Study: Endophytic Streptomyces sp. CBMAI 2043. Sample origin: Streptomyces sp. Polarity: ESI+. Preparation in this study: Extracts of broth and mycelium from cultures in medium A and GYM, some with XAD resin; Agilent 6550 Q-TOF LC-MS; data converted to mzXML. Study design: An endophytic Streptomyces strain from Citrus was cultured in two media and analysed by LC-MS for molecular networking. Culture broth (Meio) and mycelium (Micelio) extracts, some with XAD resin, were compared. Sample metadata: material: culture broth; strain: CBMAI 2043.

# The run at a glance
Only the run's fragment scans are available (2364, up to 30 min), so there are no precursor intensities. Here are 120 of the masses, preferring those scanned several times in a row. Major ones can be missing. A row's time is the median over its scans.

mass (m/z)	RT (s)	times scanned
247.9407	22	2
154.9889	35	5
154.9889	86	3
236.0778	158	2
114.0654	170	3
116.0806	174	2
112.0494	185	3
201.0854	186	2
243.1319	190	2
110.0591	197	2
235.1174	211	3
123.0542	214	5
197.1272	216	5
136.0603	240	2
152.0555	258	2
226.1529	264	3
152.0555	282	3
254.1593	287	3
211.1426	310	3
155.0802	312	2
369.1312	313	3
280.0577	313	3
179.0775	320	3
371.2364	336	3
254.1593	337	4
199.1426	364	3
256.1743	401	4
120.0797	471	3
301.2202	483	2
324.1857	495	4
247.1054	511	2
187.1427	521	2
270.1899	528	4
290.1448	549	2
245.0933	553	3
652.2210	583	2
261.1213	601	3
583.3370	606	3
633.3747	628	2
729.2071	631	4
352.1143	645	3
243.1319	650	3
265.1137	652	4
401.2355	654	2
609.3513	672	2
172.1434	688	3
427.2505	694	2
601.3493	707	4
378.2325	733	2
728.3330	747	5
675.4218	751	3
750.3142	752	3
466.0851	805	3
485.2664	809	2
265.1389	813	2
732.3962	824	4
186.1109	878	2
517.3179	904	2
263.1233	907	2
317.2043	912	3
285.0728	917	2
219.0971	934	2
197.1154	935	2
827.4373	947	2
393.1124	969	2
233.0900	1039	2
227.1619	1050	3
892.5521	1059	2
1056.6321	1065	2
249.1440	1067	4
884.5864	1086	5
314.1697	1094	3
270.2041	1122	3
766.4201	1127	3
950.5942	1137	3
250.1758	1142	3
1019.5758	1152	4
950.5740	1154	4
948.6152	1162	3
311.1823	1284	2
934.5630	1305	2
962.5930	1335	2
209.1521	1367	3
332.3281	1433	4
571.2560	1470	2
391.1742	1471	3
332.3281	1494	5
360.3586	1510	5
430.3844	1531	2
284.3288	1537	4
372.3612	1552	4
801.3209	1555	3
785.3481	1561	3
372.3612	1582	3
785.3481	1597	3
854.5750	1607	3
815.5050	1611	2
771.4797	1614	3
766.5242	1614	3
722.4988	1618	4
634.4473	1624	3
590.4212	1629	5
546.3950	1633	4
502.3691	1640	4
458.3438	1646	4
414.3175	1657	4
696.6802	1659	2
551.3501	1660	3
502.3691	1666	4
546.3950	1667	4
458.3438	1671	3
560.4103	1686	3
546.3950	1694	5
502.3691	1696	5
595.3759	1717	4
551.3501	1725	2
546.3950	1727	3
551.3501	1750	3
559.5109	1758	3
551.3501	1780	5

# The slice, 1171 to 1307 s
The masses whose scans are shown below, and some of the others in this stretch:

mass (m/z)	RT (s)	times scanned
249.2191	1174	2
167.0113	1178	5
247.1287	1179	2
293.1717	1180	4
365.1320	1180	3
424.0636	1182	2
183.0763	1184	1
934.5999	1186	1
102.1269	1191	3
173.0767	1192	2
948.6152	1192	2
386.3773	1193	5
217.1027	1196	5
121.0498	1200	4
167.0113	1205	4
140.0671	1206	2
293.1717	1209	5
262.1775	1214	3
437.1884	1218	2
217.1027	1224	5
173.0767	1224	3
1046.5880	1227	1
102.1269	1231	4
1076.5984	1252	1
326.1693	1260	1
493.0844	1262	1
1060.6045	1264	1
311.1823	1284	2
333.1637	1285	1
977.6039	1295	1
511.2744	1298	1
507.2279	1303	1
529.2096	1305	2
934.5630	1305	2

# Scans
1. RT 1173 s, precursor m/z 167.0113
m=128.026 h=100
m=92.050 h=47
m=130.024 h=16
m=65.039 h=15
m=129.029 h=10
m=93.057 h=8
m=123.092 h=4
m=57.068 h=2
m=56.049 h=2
Low-mass fragments fit 92.050 C6H6N+.

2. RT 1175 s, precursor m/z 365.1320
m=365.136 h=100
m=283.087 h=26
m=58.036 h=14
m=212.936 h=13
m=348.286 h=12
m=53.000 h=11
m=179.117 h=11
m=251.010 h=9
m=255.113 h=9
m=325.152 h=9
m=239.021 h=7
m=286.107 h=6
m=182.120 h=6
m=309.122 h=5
Not annotated.

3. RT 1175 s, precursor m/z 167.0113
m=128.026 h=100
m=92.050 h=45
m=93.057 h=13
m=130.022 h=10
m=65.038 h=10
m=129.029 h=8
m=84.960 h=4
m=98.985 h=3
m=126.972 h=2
No annotation.

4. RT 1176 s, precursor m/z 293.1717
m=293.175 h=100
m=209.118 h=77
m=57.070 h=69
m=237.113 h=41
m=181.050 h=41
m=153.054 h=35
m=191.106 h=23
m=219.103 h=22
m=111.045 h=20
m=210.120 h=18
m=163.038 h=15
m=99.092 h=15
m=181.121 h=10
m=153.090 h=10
The ion is C17H25O4+. This scan alone may not settle the call. Estimated probability 0.94.
Peaks: 57.070 C4H9+ | 111.045 C6H7O2+ | 153.054 C8H9O3+ | 163.038 C9H7O3+ | 181.050 C9H9O4+ | 209.118 C12H17O3+ loss of C5H8O | 237.113 C13H17O4+ loss of C4H8 | 293.175 C17H25O4+ precursor

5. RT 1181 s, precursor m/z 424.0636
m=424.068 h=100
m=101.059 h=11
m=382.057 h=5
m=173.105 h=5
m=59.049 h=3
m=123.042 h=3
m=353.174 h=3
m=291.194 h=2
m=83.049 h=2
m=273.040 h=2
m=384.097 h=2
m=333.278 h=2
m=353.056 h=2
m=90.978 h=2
Mass differences fit C2H2O to 382.057. Low-mass fragments fit 59.049 C3H7O+.

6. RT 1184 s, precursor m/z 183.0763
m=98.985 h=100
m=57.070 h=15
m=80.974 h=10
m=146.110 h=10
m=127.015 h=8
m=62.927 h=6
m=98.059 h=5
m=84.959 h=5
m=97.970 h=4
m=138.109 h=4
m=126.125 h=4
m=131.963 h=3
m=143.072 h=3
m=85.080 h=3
[M+H]+ of C6H15O4P; a weak lead is Triethyl phosphate, CCOP(=O)(OCC)OCC or something close to it. Estimated probability 0.62.
Chance of each structure for C6H15O4P [M+H]+: Triethyl phosphate, CCOP(=O)(OCC)OCC 0.38 | not listed 0.62
Peaks: 57.070 C4H9+ | 80.974 H2O3P+ | 98.985 H4O4P+ loss of C6H12 | 127.015 C2H8O4P+ loss of C4H8

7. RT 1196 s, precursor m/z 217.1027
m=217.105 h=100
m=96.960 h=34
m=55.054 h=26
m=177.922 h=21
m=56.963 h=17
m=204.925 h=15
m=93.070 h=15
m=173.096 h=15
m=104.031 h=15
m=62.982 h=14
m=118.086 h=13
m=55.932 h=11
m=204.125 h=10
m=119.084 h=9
Best ion formula, uncertain: C8H18NaO5+. The call may need more than this one scan. Some main peaks are unassigned, so the spectrum may be mixed.

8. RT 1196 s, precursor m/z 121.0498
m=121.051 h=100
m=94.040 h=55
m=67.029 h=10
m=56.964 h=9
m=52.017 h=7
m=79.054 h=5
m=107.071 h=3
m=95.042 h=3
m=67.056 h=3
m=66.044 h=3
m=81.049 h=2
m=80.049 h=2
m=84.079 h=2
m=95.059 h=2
Best ion formula, uncertain: C5H5N4+. The call may need more than this one scan. Estimated probability 0.83.
Chance of each structure for C5H4N4 [M+H]+: Purine, c1ncc2nc[nH]c2n1 0.51 | not listed 0.49
Peaks: 52.017 C3H2N+ loss of C2H3N3 | 67.029 C3H3N2+ loss of C2H2N2 | 94.040 C4H4N3+ loss of HCN | 121.051 C5H5N4+ precursor

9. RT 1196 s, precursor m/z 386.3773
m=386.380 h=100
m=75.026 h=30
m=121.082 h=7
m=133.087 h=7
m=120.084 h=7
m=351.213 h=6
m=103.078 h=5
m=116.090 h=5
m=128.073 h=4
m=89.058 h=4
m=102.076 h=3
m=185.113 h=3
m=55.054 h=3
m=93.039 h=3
Low-mass fragments fit 55.054 C4H7+.

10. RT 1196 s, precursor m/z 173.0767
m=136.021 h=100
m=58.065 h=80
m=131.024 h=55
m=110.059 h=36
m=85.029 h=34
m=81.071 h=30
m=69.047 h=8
Not annotated.

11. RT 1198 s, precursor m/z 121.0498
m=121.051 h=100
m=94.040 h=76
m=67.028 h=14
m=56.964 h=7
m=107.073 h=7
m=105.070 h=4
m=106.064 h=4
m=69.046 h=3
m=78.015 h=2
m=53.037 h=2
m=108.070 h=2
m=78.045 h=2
[M+H]+ of C5H4N4; best candidate, uncertain: Purine, c1ncc2nc[nH]c2n1. Estimated probability 0.68.
Chance of each structure for C5H4N4 [M+H]+: Purine, c1ncc2nc[nH]c2n1 0.68 | 2,4,7,8-tetrazabicyclo[4.2.1]nona-1(8),2,4,6(9)-tetraene, C1=NC=Nc2cc1[nH]n2 0.03 | not listed 0.29
Peaks: 67.028 C3H3N2+ loss of C2H2N2 | 94.040 C4H4N3+ loss of HCN | 121.051 C5H5N4+ precursor

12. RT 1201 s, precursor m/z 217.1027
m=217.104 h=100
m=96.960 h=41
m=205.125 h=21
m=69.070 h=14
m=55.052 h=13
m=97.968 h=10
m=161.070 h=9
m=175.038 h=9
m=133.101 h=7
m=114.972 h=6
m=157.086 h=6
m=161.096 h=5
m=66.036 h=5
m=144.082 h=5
Mass differences fit C6H10O5 to 55.052. Low-mass fragments fit 133.101 C10H13+.

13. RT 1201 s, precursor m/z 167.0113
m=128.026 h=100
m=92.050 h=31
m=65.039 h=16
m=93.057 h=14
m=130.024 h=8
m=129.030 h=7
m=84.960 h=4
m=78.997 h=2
Low-mass fragments fit 92.050 C6H6N+.

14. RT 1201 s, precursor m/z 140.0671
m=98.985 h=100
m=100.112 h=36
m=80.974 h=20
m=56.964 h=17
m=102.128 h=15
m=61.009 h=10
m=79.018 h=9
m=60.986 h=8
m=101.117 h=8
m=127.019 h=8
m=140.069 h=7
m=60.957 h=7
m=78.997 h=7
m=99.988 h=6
Unknown.

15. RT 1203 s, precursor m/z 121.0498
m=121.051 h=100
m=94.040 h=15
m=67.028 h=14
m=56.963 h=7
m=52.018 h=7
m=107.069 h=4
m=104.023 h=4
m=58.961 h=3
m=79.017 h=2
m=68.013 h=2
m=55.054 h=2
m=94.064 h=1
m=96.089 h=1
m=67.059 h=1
[M+H]+ of C5H4N4; best candidate, uncertain: Purine, c1ncc2nc[nH]c2n1. This scan alone may not settle the call. Estimated probability 0.66.
Chance of each structure for C5H4N4 [M+H]+: Purine, c1ncc2nc[nH]c2n1 0.66 | 2,4,7,8-tetrazabicyclo[4.2.1]nona-1(8),2,4,6(9)-tetraene, C1=NC=Nc2cc1[nH]n2 0.03 | not listed 0.31
Peaks: 52.018 C3H2N+ loss of C2H3N3 | 67.028 C3H3N2+ loss of C2H2N2 | 79.017 C3HN3+• | 94.040 C4H4N3+ loss of HCN | 121.051 C5H5N4+ precursor

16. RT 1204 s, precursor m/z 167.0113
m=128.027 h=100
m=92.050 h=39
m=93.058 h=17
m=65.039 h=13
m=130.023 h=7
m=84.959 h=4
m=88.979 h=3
Low-mass fragments fit 92.050 C6H6N+.

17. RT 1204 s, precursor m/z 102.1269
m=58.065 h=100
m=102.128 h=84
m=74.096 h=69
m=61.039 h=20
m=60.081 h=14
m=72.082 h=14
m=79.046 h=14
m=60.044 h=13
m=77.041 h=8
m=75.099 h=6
[M+H]+ of C6H15N; best candidate, uncertain: Triethylamine, CCN(CC)CC. Estimated probability 0.63.
Chance of each structure for C6H15N [M+H]+: Triethylamine, CCN(CC)CC 0.63 | not listed 0.37
Peaks: 58.065 C3H8N+ loss of C3H8 | 60.081 C3H10N+ loss of C3H6 | 74.096 C4H12N+ loss of C2H4 | 102.128 C6H16N+ precursor

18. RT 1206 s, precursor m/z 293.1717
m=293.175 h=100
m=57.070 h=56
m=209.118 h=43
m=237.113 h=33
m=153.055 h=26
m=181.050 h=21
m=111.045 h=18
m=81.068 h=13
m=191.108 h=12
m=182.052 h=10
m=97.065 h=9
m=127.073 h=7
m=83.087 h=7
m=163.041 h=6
Likely formula C17H24O4 ([M+H]+, ion C17H25O4+). This scan alone may not settle the call. Estimated probability 0.74.
Peaks: 57.070 C4H9+ | 83.087 C6H11+ | 97.065 C6H9O+ | 111.045 C6H7O2+ | 153.055 C8H9O3+ | 181.050 C9H9O4+ | 209.118 C12H17O3+ loss of C5H8O | 237.113 C13H17O4+ loss of C4H8 | 293.175 C17H25O4+ precursor

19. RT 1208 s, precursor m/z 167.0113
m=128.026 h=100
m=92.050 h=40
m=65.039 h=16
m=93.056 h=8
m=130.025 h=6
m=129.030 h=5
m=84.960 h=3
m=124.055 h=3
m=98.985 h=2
Unassigned.

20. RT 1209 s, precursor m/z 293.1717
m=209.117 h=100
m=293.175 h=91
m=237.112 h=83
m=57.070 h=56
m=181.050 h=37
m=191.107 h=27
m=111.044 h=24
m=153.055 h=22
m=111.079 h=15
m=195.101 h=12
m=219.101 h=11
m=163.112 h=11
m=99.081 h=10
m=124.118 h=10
Likely formula C17H24O4 ([M+H]+, ion C17H25O4+). This scan alone may not settle the call. Estimated probability 0.74.
Peaks: 57.070 C4H9+ | 99.081 C6H11O+ | 111.044 C6H7O2+ | 153.055 C8H9O3+ | 163.112 C11H15O+ | 181.050 C9H9O4+ | 191.107 C12H15O2+ | 195.101 C11H15O3+ loss of C6H10O | 209.117 C12H17O3+ loss of C5H8O | 219.101 C13H15O3+ loss of C4H10O | 237.112 C13H17O4+ loss of C4H8 | 293.175 C17H25O4+ precursor

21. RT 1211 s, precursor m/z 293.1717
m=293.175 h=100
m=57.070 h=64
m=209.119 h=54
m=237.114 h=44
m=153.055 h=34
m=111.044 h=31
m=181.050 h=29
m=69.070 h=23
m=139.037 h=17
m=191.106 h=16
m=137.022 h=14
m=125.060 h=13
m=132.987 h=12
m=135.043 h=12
Likely formula C17H24O4 ([M+H]+, ion C17H25O4+). This scan alone may not settle the call. Estimated probability 0.77.
Peaks: 57.070 C4H9+ | 69.070 C5H9+ | 111.044 C6H7O2+ | 125.060 C7H9O2+ | 135.043 C8H7O2+ | 153.055 C8H9O3+ | 181.050 C9H9O4+ | 191.106 C12H15O2+ | 293.175 C17H25O4+ precursor

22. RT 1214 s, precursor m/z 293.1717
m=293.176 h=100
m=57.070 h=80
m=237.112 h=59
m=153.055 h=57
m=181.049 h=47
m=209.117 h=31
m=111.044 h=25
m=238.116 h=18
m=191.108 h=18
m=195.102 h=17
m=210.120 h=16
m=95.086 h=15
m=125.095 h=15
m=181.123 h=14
Likely formula C17H24O4 ([M+H]+, ion C17H25O4+). This scan alone may not settle the call. Estimated probability 0.77.
Peaks: 57.070 C4H9+ | 95.086 C7H11+ | 111.044 C6H7O2+ | 153.055 C8H9O3+ | 181.049 C9H9O4+ | 181.123 C11H17O2+ | 191.108 C12H15O2+ | 195.102 C11H15O3+ loss of C6H10O | 209.117 C12H17O3+ loss of C5H8O | 237.112 C13H17O4+ loss of C4H8 | 293.176 C17H25O4+ precursor

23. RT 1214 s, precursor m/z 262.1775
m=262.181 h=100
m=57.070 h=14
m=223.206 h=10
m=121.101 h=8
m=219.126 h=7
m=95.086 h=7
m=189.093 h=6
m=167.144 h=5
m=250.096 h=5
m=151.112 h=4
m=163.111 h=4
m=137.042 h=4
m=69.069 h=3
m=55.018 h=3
The ion is C16H24NO2+. Estimated probability 0.94.
Peaks: 55.018 C3H3O+ | 57.070 C4H9+ | 69.069 C5H9+ | 95.086 C7H11+ | 121.101 C9H13+ | 151.112 C10H15O+ | 163.111 C11H15O+ loss of C5H9NO | 219.126 C13H17NO2+• | 262.181 C16H24NO2+ precursor

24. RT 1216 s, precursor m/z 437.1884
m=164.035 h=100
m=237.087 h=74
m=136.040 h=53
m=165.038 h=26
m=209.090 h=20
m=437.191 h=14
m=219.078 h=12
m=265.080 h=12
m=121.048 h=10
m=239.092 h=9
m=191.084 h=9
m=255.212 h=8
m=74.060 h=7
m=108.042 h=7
Likely formula C21H28N2O8 ([M+H]+, ion C21H29N2O8+). Estimated probability 0.95. Class: Benzene and substituted derivatives.
Chance of each structure for C21H28N2O8 [M+H]+: Deisovalerylblastmycin, CCCCC1C(=O)OC(C)C(NC(=O)c2cccc(NC=O)c2O)C(=O)OC(C)C1O 0.49 | not listed 0.51
Peaks: 74.060 C3H8NO+ | 136.040 C7H6NO2+ | 219.078 C11H11N2O3+ | 237.087 C11H13N2O4+ | 255.212 C19H27+ | 437.191 C21H29N2O8+ precursor

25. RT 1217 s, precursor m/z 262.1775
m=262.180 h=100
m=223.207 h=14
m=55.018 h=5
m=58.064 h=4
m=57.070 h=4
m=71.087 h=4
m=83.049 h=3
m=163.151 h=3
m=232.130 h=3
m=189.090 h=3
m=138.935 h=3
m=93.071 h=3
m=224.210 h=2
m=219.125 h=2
Best ion formula, uncertain: C16H24NO2+.

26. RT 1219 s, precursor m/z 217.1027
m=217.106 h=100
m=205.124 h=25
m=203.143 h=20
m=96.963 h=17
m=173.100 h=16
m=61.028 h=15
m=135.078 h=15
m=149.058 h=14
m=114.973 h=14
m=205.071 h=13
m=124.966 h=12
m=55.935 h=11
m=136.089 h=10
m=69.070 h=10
Low-mass fragments fit 61.028 C2H5O2+.

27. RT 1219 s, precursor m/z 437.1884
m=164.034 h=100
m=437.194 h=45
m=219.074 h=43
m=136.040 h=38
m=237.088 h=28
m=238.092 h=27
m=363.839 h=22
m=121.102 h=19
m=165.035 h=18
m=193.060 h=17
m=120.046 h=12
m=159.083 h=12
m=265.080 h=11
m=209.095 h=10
Best ion formula, uncertain: C21H29N2O8+. Estimated probability 0.65.
Chance of each structure for C21H28N2O8 [M+H]+: Deisovalerylblastmycin, CCCCC1C(=O)OC(C)C(NC(=O)c2cccc(NC=O)c2O)C(=O)OC(C)C1O 0.48 | not listed 0.52
Peaks: 121.102 C9H13+ | 136.040 C7H6NO2+ | 164.034 C8H6NO3+ | 237.088 C11H13N2O4+ | 238.092 C8H16NO7+ | 437.194 C21H29N2O8+ precursor

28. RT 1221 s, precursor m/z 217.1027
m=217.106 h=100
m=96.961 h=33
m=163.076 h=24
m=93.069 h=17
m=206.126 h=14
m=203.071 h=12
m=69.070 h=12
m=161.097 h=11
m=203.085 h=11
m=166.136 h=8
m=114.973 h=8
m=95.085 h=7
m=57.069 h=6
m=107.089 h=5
Low-mass fragments fit 69.070 C5H9+, 57.069 C4H9+.

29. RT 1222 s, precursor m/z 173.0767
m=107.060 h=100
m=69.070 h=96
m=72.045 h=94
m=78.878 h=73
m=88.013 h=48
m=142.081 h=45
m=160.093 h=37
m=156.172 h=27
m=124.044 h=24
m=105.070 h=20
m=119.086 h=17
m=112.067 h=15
Not annotated.

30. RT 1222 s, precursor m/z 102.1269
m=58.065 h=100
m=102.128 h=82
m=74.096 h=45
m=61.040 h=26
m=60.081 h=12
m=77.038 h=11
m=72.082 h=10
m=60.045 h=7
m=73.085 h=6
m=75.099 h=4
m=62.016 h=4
Likely Triethylamine, CCN(CC)CC (C6H15N, [M+H]+). This scan alone may not settle the call. Estimated probability 0.74.
Chance of each structure for C6H15N [M+H]+: Triethylamine, CCN(CC)CC 0.74 | not listed 0.26
Peaks: 58.065 C3H8N+ loss of C3H8 | 60.081 C3H10N+ loss of C3H6 | 72.082 C4H10N+ loss of C2H6 | 74.096 C4H12N+ loss of C2H4 | 102.128 C6H16N+ precursor

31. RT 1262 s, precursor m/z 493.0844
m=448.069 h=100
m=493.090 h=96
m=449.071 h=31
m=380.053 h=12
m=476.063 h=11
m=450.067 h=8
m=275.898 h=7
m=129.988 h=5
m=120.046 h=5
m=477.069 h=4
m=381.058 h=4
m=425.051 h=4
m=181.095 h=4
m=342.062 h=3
Mass differences fit NH3 to 476.063, CH3NO to 448.069.

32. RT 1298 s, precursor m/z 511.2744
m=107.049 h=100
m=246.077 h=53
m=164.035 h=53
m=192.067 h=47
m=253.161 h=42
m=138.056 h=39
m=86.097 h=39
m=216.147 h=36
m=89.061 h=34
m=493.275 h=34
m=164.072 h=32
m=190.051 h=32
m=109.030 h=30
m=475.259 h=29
Mass differences fit 2 H2O to 475.259. Low-mass fragments fit 138.056 C7H8NO2+, 107.049 C7H7O+, 89.061 C4H9O2+, 86.097 C5H12N+.

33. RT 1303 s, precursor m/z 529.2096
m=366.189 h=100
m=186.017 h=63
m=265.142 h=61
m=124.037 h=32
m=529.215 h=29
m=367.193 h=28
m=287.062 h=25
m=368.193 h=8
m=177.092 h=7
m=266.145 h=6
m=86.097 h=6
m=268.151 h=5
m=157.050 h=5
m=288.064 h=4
[M+Na]+ of C25H34N2O9; a weak lead is Antimycin A4a, CCCCC1C(=O)OC(C)C(NC(=O)c2cccc(NC=O)c2O)C(=O)OC(C)C1OC(=O)C(C)C or something close to it. Estimated probability 0.52. Class: Benzene and substituted derivatives.
Chance of each structure for C25H34N2O9 [M+Na]+: Antimycin A4a, CCCCC1C(=O)OC(C)C(NC(=O)c2cccc(NC=O)c2O)C(=O)OC(C)C1OC(=O)C(C)C 0.18 | Antimycin A4, CCCCC1C(=O)OC(C)C(NC(=O)c2cccc(NC=O)c2O)C(=O)OC(C)C1OC(=O)CCC 0.18 | CCCCC1C(=O)OC(C)C(NC(=O)c2cccc(NC=O)c2O)C(=O)OCC1OC(=O)CC(C)C 0.03 | not listed 0.61
Peaks: 86.097 C5H12N+ | 124.037 C4H7NNaO2+ | 157.050 C7H9O4+ | 177.092 C11H13O2+ | 186.017 C8H5NNaO3+ | 265.142 C13H22NaO4+ | 268.151 C12H23NNaO4+ | 366.189 C17H29NNaO6+ | 368.193 C15H30NO9+ | 529.215 C25H34N2NaO9+ precursor

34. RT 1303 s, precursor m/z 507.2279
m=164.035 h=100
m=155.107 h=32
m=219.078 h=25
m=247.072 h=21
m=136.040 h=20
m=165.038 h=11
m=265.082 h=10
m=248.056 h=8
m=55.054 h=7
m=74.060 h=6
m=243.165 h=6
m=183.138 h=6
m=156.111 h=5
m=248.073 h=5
Elutes with scan 33, and together they fit one molecule, C25H34N2O9, as [M+Na]+ there and [M+H]+ here. The ion is then C25H35N2O9+.
Chance of each structure for C25H34N2O9 [M+H]+: Antimycin A4a, CCCCC1C(=O)OC(C)C(NC(=O)c2cccc(NC=O)c2O)C(=O)OC(C)C1OC(=O)C(C)C 0.12 | Antimycin A4, CCCCC1C(=O)OC(C)C(NC(=O)c2cccc(NC=O)c2O)C(=O)OC(C)C1OC(=O)CCC 0.11 | not listed 0.77
Peaks: 55.054 C4H7+ | 74.060 C3H8NO+ | 136.040 C7H6NO2+ | 155.107 C9H15O2+ | 164.035 C8H6NO3+ | 183.138 C11H19O2+ | 219.078 C11H11N2O3+ | 247.072 C12H11N2O4+ | 248.056 C12H10NO5+ | 265.082 C12H13N2O5+

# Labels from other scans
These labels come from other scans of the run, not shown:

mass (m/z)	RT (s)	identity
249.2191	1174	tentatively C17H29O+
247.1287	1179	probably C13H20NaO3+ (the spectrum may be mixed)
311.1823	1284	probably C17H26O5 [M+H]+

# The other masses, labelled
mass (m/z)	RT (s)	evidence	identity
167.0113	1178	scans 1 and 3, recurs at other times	unlabelled (perhaps background, or a peak's tail)
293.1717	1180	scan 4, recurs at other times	probably C17H25O4+ (perhaps background, or a peak's tail)
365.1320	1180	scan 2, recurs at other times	unlabelled (perhaps background, or a peak's tail)
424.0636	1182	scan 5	unlabelled
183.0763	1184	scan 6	tentatively Triethyl phosphate or an isomer, C6H15O4P [M+H]+, usually a lab contaminant
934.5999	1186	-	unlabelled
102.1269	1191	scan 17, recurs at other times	tentatively Triethylamine, C6H15N [M+H]+, usually a lab contaminant (perhaps background, or a peak's tail)
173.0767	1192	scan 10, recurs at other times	unlabelled (perhaps background, or a peak's tail)
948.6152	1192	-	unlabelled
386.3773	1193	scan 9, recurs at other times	unlabelled (perhaps background, or a peak's tail)
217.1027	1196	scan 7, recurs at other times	tentatively C8H18NaO5+ (the spectrum may be mixed) (perhaps background, or a peak's tail)
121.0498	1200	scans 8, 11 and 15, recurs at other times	tentatively Purine, C5H4N4 [M+H]+ (perhaps background, or a peak's tail)
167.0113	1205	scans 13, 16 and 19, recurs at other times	unlabelled (perhaps background, or a peak's tail)
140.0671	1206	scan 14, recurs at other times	unlabelled (perhaps background, or a peak's tail)
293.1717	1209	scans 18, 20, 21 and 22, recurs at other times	probably C17H24O4 [M+H]+ (perhaps background, or a peak's tail)
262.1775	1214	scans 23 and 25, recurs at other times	C16H24NO2+ (perhaps background, or a peak's tail)
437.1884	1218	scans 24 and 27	probably C21H28N2O8 [M+H]+
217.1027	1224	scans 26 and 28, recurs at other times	unlabelled (perhaps background, or a peak's tail)
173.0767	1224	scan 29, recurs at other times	unlabelled (perhaps background, or a peak's tail)
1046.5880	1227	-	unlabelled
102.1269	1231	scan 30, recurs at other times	likely Triethylamine, C6H15N [M+H]+, usually a lab contaminant (perhaps background, or a peak's tail)
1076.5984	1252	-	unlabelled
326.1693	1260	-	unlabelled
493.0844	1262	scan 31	unlabelled
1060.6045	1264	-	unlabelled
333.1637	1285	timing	probably [M+Na]+ of the molecule that gives 311.1823 (C17H26O5)
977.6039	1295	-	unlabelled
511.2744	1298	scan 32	unlabelled
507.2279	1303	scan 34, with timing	probably [M+H]+ of the molecule that gives 529.2096 (tentatively Antimycin A4a or an isomer)
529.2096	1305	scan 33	tentatively Antimycin A4a or an isomer, C25H34N2O9 [M+Na]+
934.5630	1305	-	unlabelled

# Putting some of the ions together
- At 1284 s, 2 masses probably come from one molecule, C17H26O5: 311.1823 [M+H]+ and 333.1637 [M+Na]+.
- At 1305 s, 2 masses probably come from one molecule, tentatively Antimycin A4a or an isomer (C25H34N2O9): 529.2096 [M+Na]+ and 507.2279 [M+H]+.